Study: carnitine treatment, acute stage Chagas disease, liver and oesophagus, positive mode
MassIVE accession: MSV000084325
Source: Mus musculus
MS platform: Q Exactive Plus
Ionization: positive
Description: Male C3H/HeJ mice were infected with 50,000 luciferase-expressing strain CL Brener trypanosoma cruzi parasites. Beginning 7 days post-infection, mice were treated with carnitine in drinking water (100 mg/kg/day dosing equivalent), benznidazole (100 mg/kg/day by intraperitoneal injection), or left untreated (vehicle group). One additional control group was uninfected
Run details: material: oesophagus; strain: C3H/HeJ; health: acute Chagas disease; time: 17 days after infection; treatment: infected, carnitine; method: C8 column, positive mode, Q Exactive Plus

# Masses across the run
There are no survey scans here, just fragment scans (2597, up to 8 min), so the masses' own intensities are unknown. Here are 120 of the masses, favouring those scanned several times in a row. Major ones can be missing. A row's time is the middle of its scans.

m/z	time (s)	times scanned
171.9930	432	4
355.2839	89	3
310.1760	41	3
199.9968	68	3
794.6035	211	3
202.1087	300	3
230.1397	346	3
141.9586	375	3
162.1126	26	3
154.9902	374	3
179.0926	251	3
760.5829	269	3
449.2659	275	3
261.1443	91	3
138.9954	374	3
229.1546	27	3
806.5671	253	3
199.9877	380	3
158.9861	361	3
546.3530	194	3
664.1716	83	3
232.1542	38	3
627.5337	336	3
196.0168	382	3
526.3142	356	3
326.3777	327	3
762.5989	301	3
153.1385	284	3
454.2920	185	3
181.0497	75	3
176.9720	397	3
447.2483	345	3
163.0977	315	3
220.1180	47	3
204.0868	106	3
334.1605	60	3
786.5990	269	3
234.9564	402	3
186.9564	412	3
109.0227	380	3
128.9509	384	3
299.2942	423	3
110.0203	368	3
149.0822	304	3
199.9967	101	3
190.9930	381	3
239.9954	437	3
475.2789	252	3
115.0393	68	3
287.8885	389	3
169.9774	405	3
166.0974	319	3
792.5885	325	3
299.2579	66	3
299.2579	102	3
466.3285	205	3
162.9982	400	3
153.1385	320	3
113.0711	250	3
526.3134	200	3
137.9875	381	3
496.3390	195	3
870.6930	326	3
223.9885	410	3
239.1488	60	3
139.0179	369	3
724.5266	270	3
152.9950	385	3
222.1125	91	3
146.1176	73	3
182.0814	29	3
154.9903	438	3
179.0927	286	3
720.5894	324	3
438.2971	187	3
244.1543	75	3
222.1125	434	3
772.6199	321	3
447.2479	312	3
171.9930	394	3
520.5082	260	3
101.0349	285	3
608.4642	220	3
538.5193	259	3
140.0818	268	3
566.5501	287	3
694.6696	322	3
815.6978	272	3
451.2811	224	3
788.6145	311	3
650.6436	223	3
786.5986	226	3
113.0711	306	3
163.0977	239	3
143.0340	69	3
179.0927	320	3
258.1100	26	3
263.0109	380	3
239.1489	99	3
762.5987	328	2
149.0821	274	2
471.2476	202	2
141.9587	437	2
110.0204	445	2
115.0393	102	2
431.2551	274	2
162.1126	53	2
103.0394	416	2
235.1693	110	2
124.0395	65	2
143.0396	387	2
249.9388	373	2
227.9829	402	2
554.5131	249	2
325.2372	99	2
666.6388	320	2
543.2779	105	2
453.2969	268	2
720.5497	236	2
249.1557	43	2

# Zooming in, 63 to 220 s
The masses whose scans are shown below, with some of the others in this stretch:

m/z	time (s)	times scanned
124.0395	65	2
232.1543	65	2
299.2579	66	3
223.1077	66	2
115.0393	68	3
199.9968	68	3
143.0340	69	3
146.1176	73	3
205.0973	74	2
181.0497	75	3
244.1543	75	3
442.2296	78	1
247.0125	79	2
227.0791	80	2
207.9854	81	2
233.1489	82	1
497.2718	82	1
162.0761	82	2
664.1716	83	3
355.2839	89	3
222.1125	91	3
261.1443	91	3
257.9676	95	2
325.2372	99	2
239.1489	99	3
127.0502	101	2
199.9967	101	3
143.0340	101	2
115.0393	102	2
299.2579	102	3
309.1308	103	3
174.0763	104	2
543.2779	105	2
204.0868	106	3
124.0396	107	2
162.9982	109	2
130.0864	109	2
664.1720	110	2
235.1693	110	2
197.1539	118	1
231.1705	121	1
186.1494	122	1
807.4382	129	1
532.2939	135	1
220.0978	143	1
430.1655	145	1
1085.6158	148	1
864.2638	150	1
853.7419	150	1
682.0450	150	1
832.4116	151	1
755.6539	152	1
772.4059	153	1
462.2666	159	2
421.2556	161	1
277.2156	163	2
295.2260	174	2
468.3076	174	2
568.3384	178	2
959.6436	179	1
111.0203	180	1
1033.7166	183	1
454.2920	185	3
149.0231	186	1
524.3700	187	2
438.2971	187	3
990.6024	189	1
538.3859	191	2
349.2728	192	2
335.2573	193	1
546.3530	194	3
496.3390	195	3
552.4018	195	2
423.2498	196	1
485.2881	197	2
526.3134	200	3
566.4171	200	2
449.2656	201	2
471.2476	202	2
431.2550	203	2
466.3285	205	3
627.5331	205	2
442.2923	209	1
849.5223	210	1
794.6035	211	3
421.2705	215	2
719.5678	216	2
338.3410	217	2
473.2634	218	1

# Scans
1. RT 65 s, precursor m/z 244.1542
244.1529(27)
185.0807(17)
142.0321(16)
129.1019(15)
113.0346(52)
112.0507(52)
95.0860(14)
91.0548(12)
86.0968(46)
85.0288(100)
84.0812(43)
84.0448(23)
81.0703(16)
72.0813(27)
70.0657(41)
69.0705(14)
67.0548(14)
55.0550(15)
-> Composition C12H22NO4+; not identified further. Estimated probability 0.95. Likely class: Fatty Acyls.
Fragment ions:
55.0550 C4H7+ loss of C8H15NO4
67.0548 C5H7+ loss of C7H15NO4
69.0705 C5H9+ loss of C7H13NO4
70.0657 C4H8N+ loss of C8H14O4
72.0813 C4H10N+ loss of C8H12O4
81.0703 C6H9+ loss of C6H13NO4
84.0448 C4H6NO+ loss of C8H16O3
84.0812 C5H10N+ loss of C7H12O4
85.0288 C4H5O2+ loss of C8H17NO2
86.0968 C5H12N+ loss of C7H10O4
91.0548 C7H7+
95.0860 C7H11+ loss of C5H11NO4
185.0807 C9H13O4+ loss of C3H9N
244.1529 C12H22NO4+ (precursor)

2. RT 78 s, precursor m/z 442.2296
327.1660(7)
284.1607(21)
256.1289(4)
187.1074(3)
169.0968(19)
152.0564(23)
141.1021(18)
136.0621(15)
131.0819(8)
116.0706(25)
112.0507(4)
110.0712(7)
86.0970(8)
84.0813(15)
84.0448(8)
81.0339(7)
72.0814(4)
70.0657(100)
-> Likely formula C19H31N5O7 ([M+H]+, ion C19H32N5O7+). Estimated probability 0.96. Likely class: Polypeptides.
Chance of each structure for C19H31N5O7 [M+H]+:
CC(NC(=O)C1CCCN1C(=O)C(C)NC(=O)C(N)CO)C(=O)N1CCCC1C(=O)O (in silico), p=18%
none of these, p=82%
Fragment ions:
70.0657 C4H8N+
81.0339 C5H5O+
84.0448 C4H6NO+
84.0813 C5H10N+
86.0970 C5H12N+
110.0712 C5H8N3+
116.0706 C5H10NO2+
131.0819 C5H11N2O2+
136.0621 C5H6N5+
141.1021 C7H13N2O+
169.0968 C8H13N2O2+
256.1289 C11H18N3O4+ loss of C8H14N2O3
284.1607 C13H22N3O4+ loss of C6H10N2O3
327.1660 C14H23N4O5+ loss of C5H9NO2

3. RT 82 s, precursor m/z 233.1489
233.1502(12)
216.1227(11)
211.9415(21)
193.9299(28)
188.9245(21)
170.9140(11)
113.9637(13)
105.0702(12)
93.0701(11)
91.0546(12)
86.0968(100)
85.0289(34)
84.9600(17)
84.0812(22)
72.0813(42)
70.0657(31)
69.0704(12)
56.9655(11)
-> Composition C10H21N2O4+; not identified further. Estimated probability 1.00. Likely class: Carboxylic acids and derivatives.
Fragment ions:
69.0704 C5H9+ loss of C5H12N2O4
70.0657 C4H8N+ loss of C6H13NO4
72.0813 C4H10N+ loss of C6H11NO4
84.0812 C5H10N+ loss of C5H11NO4
85.0289 C4H5O2+ loss of C6H16N2O2
86.0968 C5H12N+ loss of C5H9NO4
91.0546 C7H7+
93.0701 C7H9+
105.0702 C8H9+
216.1227 C10H18NO4+ loss of NH3
233.1502 C10H21N2O4+ (precursor)

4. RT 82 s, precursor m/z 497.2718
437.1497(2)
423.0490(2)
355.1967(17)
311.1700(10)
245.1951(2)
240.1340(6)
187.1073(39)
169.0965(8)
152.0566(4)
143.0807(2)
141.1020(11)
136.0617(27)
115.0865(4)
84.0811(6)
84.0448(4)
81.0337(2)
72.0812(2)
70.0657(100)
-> Best ion formula, uncertain: C22H37N6O7+. Another ion of the same compound would help confirm this. Estimated probability 0.68.
Fragment ions:
70.0657 C4H8N+
84.0448 C4H6NO+
84.0811 C5H10N+
115.0865 C5H11N2O+
136.0617 C5H6N5+
141.1020 C7H13N2O+
187.1073 C8H15N2O3+
240.1340 C11H18N3O3+
355.1967 C16H27N4O5+ loss of C6H10N2O2

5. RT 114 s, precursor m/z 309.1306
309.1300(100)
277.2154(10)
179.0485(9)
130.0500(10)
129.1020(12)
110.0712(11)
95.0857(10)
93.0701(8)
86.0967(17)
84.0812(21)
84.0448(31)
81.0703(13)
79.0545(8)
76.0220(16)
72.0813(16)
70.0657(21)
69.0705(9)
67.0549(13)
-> Composition C12H17N6O4+; not identified further. Another ion of the same compound would help confirm this. Estimated probability 0.92.
Fragment ions:
67.0549 C5H7+
69.0705 C5H9+
70.0657 C4H8N+
72.0813 C4H10N+
79.0545 C6H7+
81.0703 C6H9+
84.0448 C4H6NO+
84.0812 C5H10N+
86.0967 C5H12N+
93.0701 C7H9+
95.0857 C7H11+
110.0712 C5H8N3+ loss of C7H9N3O4
129.1020 C6H13N2O+ loss of C6H4N4O3
130.0500 C5H8NO3+ loss of C7H9N5O
309.1300 C12H17N6O4+ (precursor)

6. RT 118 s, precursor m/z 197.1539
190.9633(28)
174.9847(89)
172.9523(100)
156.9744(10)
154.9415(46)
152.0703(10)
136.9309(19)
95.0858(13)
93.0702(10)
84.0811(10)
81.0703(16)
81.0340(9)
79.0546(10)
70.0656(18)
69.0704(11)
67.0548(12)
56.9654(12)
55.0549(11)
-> Low-mass fragments fit 95.0858 C7H11+, 93.0702 C7H9+, 81.0703 C6H9+, 81.0340 C5H5O+, 79.0546 C6H7+, 69.0704 C5H9+, 67.0548 C5H7+, 55.0549 C4H7+.

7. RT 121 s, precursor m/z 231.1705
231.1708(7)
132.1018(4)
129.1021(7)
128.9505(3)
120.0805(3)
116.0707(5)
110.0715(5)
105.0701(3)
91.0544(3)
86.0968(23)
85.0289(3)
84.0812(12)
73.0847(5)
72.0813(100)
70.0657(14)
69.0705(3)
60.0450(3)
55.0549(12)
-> Likely formula C11H22N2O3 ([M+H]+, ion C11H23N2O3+). Estimated probability 0.90. Likely class: Carboxylic acids and derivatives.
Fragment ions:
55.0549 C4H7+ loss of C7H16N2O3
70.0657 C4H8N+ loss of C7H15NO3
72.0813 C4H10N+ loss of C7H13NO3
84.0812 C5H10N+ loss of C6H13NO3
86.0968 C5H12N+ loss of C6H11NO3
116.0707 C5H10NO2+ loss of C6H13NO
129.1021 C6H13N2O+ loss of C5H10O2
231.1708 C11H23N2O3+ (precursor)

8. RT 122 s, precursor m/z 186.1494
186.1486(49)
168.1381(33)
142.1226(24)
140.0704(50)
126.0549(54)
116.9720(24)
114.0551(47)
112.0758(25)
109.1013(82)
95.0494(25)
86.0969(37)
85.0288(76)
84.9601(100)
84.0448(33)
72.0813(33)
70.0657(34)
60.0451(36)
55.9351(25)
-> Composition C10H20NO2+; not identified further. Estimated probability 0.92.
Fragment ions:
60.0451 C2H6NO+ loss of C8H14O
70.0657 C4H8N+ loss of C6H12O2
72.0813 C4H10N+ loss of C6H10O2
84.0448 C4H6NO+ loss of C6H14O
85.0288 C4H5O2+ loss of C6H15N
86.0969 C5H12N+ loss of C5H8O2
95.0494 C6H7O+
109.1013 C8H13+ loss of C2H7NO2
112.0758 C6H10NO+ loss of C4H10O
114.0551 C5H8NO2+ loss of C5H12
142.1226 C8H16NO+ loss of C2H4O
168.1381 C10H18NO+ loss of H2O
186.1486 C10H20NO2+ (precursor)

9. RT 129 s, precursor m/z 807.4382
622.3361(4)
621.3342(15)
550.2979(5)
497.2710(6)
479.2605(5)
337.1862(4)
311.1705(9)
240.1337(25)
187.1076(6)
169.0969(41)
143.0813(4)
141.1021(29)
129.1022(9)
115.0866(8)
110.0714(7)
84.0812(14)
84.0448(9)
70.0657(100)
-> Low-mass fragments fit 115.0866 C5H11N2O+, 110.0714 C5H8N3+, 84.0812 C5H10N+, 84.0448 C4H6NO+, 70.0657 C4H8N+.

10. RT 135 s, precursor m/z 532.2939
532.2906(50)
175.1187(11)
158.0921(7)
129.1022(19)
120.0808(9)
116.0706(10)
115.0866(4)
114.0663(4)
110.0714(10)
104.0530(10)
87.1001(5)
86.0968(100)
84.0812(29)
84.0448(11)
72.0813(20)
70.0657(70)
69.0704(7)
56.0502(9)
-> Low-mass fragments fit 158.0921 C6H12N3O2+, 120.0808 C8H10N+, 116.0706 C5H10NO2+, 110.0714 C5H8N3+, 86.0968 C5H12N+, 84.0812 C5H10N+, 84.0448 C4H6NO+, 72.0813 C4H10N+, 70.0657 C4H8N+, 69.0704 C5H9+, 56.0502 C3H6N+.

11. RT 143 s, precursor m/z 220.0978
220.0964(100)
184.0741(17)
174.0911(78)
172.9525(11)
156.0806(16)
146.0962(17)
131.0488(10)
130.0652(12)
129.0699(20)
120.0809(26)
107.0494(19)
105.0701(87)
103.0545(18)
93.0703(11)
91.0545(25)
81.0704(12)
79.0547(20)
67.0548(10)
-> Best ion formula, uncertain: C12H14NO3+. Estimated probability 0.83.
Fragment ions:
67.0548 C5H7+ loss of C7H7NO3
79.0547 C6H7+ loss of C6H7NO3
81.0704 C6H9+ loss of C6H5NO3
91.0545 C7H7+ loss of C5H7NO3
93.0703 C7H9+ loss of C5H5NO3
103.0545 C8H7+ loss of C4H7NO3
105.0701 C8H9+ loss of C4H5NO3
107.0494 C7H7O+ loss of C5H7NO2
120.0809 C8H10N+ loss of C4H4O3
129.0699 C10H9+ loss of C2H5NO3
130.0652 C9H8N+ loss of C3H6O3
131.0488 C9H7O+ loss of C3H7NO2
146.0962 C10H12N+ loss of C2H2O3
156.0806 C11H10N+ loss of CH2O2 + H2O
174.0911 C11H12NO+ loss of CH2O2
220.0964 C12H14NO3+ (precursor)

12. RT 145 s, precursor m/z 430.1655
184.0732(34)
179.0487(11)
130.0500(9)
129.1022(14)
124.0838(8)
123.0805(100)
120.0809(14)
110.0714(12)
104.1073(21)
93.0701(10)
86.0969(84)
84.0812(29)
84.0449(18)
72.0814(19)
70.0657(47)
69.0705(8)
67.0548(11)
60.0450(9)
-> Low-mass fragments fit 130.0500 C5H8NO3+, 120.0809 C8H10N+, 110.0714 C5H8N3+, 104.1073 C5H14NO+, 93.0701 C7H9+, 86.0969 C5H12N+, 84.0812 C5H10N+, 84.0449 C4H6NO+, 72.0814 C4H10N+, 70.0657 C4H8N+, 69.0705 C5H9+, 67.0548 C5H7+, 60.0450 C2H6NO+.

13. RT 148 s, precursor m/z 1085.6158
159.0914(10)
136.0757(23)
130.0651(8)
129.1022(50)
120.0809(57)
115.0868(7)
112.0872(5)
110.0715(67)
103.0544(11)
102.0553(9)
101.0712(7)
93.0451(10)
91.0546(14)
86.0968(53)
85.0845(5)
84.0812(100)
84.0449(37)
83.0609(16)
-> Low-mass fragments fit 159.0914 C10H11N2+, 130.0651 C9H8N+, 120.0809 C8H10N+, 115.0868 C5H11N2O+, 112.0872 C5H10N3+, 110.0715 C5H8N3+, 103.0544 C8H7+, 102.0553 C4H8NO2+, 101.0712 C4H9N2O+, 93.0451 C5H5N2+, 91.0546 C7H7+, 86.0968 C5H12N+, 84.0812 C5H10N+, 84.0449 C4H6NO+, 83.0609 C4H7N2+.

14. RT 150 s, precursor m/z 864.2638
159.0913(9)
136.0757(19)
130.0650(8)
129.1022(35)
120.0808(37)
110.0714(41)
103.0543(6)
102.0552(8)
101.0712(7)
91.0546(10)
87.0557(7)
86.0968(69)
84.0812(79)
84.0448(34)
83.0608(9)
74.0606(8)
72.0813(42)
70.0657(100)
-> Low-mass fragments fit 159.0913 C10H11N2+, 130.0650 C9H8N+, 120.0808 C8H10N+, 110.0714 C5H8N3+, 103.0543 C8H7+, 102.0552 C4H8NO2+, 101.0712 C4H9N2O+, 91.0546 C7H7+, 87.0557 C3H7N2O+, 86.0968 C5H12N+, 84.0812 C5H10N+, 84.0448 C4H6NO+, 83.0608 C4H7N2+, 74.0606 C3H8NO+, 72.0813 C4H10N+, 70.0657 C4H8N+.

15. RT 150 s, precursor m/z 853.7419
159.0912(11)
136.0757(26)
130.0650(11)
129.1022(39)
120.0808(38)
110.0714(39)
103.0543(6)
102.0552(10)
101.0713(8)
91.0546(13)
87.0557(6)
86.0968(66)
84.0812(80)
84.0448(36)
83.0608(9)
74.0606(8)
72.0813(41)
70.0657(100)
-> Low-mass fragments fit 159.0912 C10H11N2+, 130.0650 C9H8N+, 120.0808 C8H10N+, 110.0714 C5H8N3+, 103.0543 C8H7+, 102.0552 C4H8NO2+, 101.0713 C4H9N2O+, 91.0546 C7H7+, 87.0557 C3H7N2O+, 86.0968 C5H12N+, 84.0812 C5H10N+, 84.0448 C4H6NO+, 83.0608 C4H7N2+, 74.0606 C3H8NO+, 72.0813 C4H10N+, 70.0657 C4H8N+.

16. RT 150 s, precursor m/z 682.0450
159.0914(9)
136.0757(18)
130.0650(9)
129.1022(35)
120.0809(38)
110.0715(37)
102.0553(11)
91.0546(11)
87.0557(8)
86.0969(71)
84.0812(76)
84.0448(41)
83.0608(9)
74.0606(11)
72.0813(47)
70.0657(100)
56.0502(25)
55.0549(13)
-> Low-mass fragments fit 159.0914 C10H11N2+, 130.0650 C9H8N+, 120.0809 C8H10N+, 110.0715 C5H8N3+, 102.0553 C4H8NO2+, 91.0546 C7H7+, 87.0557 C3H7N2O+, 86.0969 C5H12N+, 84.0812 C5H10N+, 84.0448 C4H6NO+, 83.0608 C4H7N2+, 74.0606 C3H8NO+, 72.0813 C4H10N+, 70.0657 C4H8N+, 56.0502 C3H6N+, 55.0549 C4H7+.

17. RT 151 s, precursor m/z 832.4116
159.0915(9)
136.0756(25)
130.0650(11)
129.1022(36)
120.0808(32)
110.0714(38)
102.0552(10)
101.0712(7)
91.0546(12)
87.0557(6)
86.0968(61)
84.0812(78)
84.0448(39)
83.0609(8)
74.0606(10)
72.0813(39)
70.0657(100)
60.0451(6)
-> Low-mass fragments fit 159.0915 C10H11N2+, 130.0650 C9H8N+, 120.0808 C8H10N+, 110.0714 C5H8N3+, 102.0552 C4H8NO2+, 101.0712 C4H9N2O+, 91.0546 C7H7+, 87.0557 C3H7N2O+, 86.0968 C5H12N+, 84.0812 C5H10N+, 84.0448 C4H6NO+, 83.0609 C4H7N2+, 74.0606 C3H8NO+, 72.0813 C4H10N+, 70.0657 C4H8N+, 60.0451 C2H6NO+.

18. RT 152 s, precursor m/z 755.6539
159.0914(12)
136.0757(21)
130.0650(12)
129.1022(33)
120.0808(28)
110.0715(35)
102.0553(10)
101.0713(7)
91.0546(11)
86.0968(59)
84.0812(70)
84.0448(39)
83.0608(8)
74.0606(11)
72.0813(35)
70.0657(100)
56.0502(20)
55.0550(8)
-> Low-mass fragments fit 159.0914 C10H11N2+, 130.0650 C9H8N+, 120.0808 C8H10N+, 110.0715 C5H8N3+, 102.0553 C4H8NO2+, 101.0713 C4H9N2O+, 91.0546 C7H7+, 86.0968 C5H12N+, 84.0812 C5H10N+, 84.0448 C4H6NO+, 83.0608 C4H7N2+, 74.0606 C3H8NO+, 72.0813 C4H10N+, 70.0657 C4H8N+, 56.0502 C3H6N+, 55.0550 C4H7+.

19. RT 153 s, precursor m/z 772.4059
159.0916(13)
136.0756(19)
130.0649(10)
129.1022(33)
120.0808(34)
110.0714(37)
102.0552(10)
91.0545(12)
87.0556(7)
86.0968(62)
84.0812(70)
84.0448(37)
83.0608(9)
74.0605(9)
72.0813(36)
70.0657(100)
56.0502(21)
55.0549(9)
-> Low-mass fragments fit 159.0916 C10H11N2+, 130.0649 C9H8N+, 120.0808 C8H10N+, 110.0714 C5H8N3+, 102.0552 C4H8NO2+, 91.0545 C7H7+, 87.0556 C3H7N2O+, 86.0968 C5H12N+, 84.0812 C5H10N+, 84.0448 C4H6NO+, 83.0608 C4H7N2+, 74.0605 C3H8NO+, 72.0813 C4H10N+, 70.0657 C4H8N+, 56.0502 C3H6N+, 55.0549 C4H7+.

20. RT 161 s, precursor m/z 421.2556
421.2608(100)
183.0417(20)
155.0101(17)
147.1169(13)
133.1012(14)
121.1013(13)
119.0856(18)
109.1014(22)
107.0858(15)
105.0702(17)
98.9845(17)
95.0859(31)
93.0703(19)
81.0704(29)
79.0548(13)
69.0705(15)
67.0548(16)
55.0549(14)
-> Low-mass fragments fit 147.1169 C11H15+, 133.1012 C10H13+, 121.1013 C9H13+, 119.0856 C9H11+, 109.1014 C8H13+, 107.0858 C8H11+, 105.0702 C8H9+, 95.0859 C7H11+, 93.0703 C7H9+, 81.0704 C6H9+, 79.0548 C6H7+, 69.0705 C5H9+, 67.0548 C5H7+, 55.0549 C4H7+.

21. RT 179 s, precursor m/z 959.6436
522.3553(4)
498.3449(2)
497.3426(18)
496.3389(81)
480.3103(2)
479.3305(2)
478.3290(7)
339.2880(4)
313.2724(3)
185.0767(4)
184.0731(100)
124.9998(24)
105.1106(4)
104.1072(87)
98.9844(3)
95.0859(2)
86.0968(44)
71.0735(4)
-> Low-mass fragments fit 104.1072 C5H14NO+, 86.0968 C5H12N+.

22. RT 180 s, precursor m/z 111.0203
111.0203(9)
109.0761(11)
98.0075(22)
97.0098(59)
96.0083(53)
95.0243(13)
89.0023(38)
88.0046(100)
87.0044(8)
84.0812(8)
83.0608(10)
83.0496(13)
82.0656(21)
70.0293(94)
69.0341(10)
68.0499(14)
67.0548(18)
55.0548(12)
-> Low-mass fragments fit 96.0083 C4H2NO2+, 95.0243 C4H3N2O+.

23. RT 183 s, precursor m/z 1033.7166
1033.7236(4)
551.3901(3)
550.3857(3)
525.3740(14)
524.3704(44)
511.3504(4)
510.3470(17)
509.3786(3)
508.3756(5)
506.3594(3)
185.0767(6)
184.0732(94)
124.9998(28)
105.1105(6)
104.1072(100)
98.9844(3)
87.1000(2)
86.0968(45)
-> Low-mass fragments fit 104.1072 C5H14NO+, 86.0968 C5H12N+.

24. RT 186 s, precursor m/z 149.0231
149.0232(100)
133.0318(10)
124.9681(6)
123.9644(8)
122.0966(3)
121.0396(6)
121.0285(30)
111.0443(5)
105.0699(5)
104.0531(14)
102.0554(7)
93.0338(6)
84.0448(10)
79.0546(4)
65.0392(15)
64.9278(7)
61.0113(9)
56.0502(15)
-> Best ion formula, uncertain: C8H5O3+.

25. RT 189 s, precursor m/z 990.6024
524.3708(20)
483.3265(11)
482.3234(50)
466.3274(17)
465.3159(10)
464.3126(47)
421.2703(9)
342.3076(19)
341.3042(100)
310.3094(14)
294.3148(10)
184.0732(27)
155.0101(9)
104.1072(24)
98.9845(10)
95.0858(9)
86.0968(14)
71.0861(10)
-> Low-mass fragments fit 104.1072 C5H14NO+, 95.0858 C7H11+, 86.0968 C5H12N+, 71.0861 C5H11+.

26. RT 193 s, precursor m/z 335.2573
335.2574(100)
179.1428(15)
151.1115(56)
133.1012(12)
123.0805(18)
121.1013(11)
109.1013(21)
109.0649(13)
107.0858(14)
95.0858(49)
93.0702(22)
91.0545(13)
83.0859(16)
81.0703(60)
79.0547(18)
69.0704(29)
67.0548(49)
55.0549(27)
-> Best ion formula, uncertain: C19H36NaO3+. Estimated probability 0.64.
Fragment ions:
55.0549 C4H7+
67.0548 C5H7+
69.0704 C5H9+
79.0547 C6H7+
81.0703 C6H9+
83.0859 C6H11+
91.0545 C7H7+
93.0702 C7H9+
95.0858 C7H11+
107.0858 C8H11+
109.0649 C7H9O+
109.1013 C8H13+
121.1013 C9H13+
123.0805 C8H11O+
133.1012 C10H13+
151.1115 C10H15O+
179.1428 C12H19O+
335.2574 C19H36NaO3+ (precursor)

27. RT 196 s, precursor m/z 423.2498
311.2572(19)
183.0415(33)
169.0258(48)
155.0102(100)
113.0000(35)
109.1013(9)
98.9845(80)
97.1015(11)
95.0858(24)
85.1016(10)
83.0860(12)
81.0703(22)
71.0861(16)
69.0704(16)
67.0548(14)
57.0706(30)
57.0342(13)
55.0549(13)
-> A weak lead: LPA 17:1, C20H39O7P, [M+H]+. Estimated probability 0.56.
Fragment ions:
55.0549 C4H7+
57.0342 C3H5O+
57.0706 C4H9+
67.0548 C5H7+
69.0704 C5H9+
71.0861 C5H11+
81.0703 C6H9+
83.0860 C6H11+
85.1016 C6H13+
95.0858 C7H11+
97.1015 C7H13+
98.9845 H4O4P+
109.1013 C8H13+
113.0000 CH6O4P+
155.0102 C3H8O5P+
169.0258 C4H10O5P+
183.0415 C5H12O5P+
311.2572 C19H35O3+ loss of CH5O4P

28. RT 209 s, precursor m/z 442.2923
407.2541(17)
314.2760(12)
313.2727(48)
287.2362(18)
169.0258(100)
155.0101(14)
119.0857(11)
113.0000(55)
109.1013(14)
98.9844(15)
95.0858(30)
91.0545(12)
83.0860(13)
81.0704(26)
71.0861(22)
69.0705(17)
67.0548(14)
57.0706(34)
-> Tentatively CCCCCCCCCCCCCCCC(=O)OCC(O)COP(=O)(O)OC or a related isomer (C20H41O7P, [M+NH4]+). Estimated probability 0.67. Likely class: Glycerophospholipids.
Fragment ions:
57.0706 C4H9+
67.0548 C5H7+
69.0705 C5H9+
71.0861 C5H11+
81.0704 C6H9+
83.0860 C6H11+
91.0545 C7H7+
95.0858 C7H11+
98.9844 H4O4P+
109.1013 C8H13+
113.0000 CH6O4P+
119.0857 C9H11+
155.0101 C3H8O5P+
169.0258 C4H10O5P+
313.2727 C19H37O3+

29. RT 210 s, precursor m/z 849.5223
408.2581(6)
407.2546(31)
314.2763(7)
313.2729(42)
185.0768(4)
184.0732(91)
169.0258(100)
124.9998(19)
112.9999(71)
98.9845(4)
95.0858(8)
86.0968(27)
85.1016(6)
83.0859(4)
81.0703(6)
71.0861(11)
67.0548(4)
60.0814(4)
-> Elutes with scan 28, and the two masses fit one molecule, C20H41O7P, as [M+NH4]+ there and [2M+H]+ here. Without that clue: Low-mass fragments fit 95.0858 C7H11+, 86.0968 C5H12N+, 85.1016 C6H13+, 81.0703 C6H9+, 71.0861 C5H11+.

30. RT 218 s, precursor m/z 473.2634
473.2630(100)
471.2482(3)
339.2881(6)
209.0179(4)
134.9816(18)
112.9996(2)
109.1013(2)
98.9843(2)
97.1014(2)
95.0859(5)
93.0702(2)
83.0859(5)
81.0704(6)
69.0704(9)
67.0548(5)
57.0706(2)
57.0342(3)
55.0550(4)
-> Likely formula C22H43O7P ([M+Na]+, ion C22H43NaO7P+). Estimated probability 0.85. Likely class: Glycerophospholipids. Another ion of the same compound would help confirm this.
Fragment ions:
55.0550 C4H7+
57.0342 C3H5O+
57.0706 C4H9+
67.0548 C5H7+
69.0704 C5H9+
81.0704 C6H9+
83.0859 C6H11+
93.0702 C7H9+
95.0859 C7H11+
97.1014 C7H13+
109.1013 C8H13+
134.9816 CH5NaO4P+
209.0179 C4H11NaO6P+
339.2881 C19H40NaO3+ loss of C3H3O4P
473.2630 C22H43NaO7P+ (precursor)

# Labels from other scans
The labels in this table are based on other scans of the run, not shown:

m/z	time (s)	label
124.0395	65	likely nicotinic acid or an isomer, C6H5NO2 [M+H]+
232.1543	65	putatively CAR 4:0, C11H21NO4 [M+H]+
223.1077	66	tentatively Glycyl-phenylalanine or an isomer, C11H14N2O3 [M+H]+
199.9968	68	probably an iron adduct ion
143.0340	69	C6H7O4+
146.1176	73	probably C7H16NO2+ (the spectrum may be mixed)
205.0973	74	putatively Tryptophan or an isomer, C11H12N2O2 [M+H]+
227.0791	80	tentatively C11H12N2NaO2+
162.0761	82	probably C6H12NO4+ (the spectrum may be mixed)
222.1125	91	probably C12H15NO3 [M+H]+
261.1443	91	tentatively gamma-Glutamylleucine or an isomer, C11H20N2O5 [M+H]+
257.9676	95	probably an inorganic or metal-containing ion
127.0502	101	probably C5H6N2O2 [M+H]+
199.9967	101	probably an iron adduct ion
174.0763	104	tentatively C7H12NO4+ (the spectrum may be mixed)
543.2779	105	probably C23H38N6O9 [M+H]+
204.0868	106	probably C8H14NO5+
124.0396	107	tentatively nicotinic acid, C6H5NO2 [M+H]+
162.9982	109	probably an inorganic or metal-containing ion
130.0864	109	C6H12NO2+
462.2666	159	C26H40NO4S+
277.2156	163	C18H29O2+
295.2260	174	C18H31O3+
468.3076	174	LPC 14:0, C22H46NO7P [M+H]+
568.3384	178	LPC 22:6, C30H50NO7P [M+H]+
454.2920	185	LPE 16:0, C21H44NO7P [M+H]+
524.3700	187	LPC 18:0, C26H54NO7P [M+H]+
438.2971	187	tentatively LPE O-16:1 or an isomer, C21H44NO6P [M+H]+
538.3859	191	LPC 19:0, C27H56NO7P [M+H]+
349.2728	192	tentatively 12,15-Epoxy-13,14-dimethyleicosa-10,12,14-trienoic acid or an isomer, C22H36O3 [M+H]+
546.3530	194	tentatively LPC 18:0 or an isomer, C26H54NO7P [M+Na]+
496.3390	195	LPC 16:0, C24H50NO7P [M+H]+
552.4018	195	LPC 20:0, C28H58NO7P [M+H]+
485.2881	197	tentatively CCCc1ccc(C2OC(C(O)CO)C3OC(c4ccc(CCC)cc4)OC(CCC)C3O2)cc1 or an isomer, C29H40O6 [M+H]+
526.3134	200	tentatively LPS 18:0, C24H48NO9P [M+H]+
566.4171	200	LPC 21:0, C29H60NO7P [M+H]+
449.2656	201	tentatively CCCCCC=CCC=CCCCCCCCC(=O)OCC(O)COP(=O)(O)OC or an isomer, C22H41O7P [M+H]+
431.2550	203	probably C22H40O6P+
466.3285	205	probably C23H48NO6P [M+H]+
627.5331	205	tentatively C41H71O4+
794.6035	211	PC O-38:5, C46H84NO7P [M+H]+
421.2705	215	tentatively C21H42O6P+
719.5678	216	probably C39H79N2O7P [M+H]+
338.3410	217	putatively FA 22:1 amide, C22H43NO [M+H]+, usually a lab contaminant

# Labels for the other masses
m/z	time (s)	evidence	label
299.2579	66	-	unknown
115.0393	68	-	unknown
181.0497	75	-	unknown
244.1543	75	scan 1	C12H22NO4+
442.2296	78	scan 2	probably C19H31N5O7 [M+H]+
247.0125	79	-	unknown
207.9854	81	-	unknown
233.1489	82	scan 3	C10H21N2O4+
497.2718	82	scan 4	tentatively C22H37N6O7+
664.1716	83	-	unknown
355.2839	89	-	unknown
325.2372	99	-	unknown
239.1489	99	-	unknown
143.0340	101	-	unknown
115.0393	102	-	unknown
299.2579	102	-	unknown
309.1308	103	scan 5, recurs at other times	probably C12H17N6O4+ (perhaps background, or a peak's tail)
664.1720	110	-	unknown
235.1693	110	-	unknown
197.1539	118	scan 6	unknown
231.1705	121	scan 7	probably C11H22N2O3 [M+H]+
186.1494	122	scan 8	C10H20NO2+
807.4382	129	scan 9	unknown
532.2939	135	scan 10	unknown
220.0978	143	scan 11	tentatively C12H14NO3+
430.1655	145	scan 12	unknown
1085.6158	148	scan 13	unknown
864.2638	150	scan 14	unknown
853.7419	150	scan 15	unknown
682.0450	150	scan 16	unknown
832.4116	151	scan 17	unknown
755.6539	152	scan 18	unknown
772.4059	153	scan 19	unknown
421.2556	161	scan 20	unknown
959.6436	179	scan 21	unknown
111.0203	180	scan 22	unknown
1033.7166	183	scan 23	unknown
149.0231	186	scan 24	tentatively C8H5O3+
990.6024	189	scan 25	unknown
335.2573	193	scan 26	tentatively C19H36NaO3+
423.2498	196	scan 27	tentatively LPA 17:1, C20H39O7P [M+H]+
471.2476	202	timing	probably [M+Na]+ of the molecule that gives 449.2656 (tentatively CCCCCC=CCC=CCCCCCCCC(=O)OCC(O)COP(=O)(O)OC or an isomer)
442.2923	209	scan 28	tentatively CCCCCCCCCCCCCCCC(=O)OCC(O)COP(=O)(O)OC or an isomer, C20H41O7P [M+NH4]+
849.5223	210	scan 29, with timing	probably [2M+H]+ of the molecule that gives 442.2923 (tentatively CCCCCCCCCCCCCCCC(=O)OCC(O)COP(=O)(O)OC or an isomer)
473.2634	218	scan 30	probably C22H43O7P [M+Na]+

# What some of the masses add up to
- At 201 s, 2 masses probably come from one molecule, tentatively CCCCCC=CCC=CCCCCCCCC(=O)OCC(O)COP(=O)(O)OC or an isomer (C22H41O7P): 449.2656 [M+H]+ and 471.2476 [M+Na]+.
- At 209 s, 2 masses probably come from one molecule, tentatively CCCCCCCCCCCCCCCC(=O)OCC(O)COP(=O)(O)OC or an isomer (C20H41O7P): 442.2923 [M+NH4]+ and 849.5223 [2M+H]+.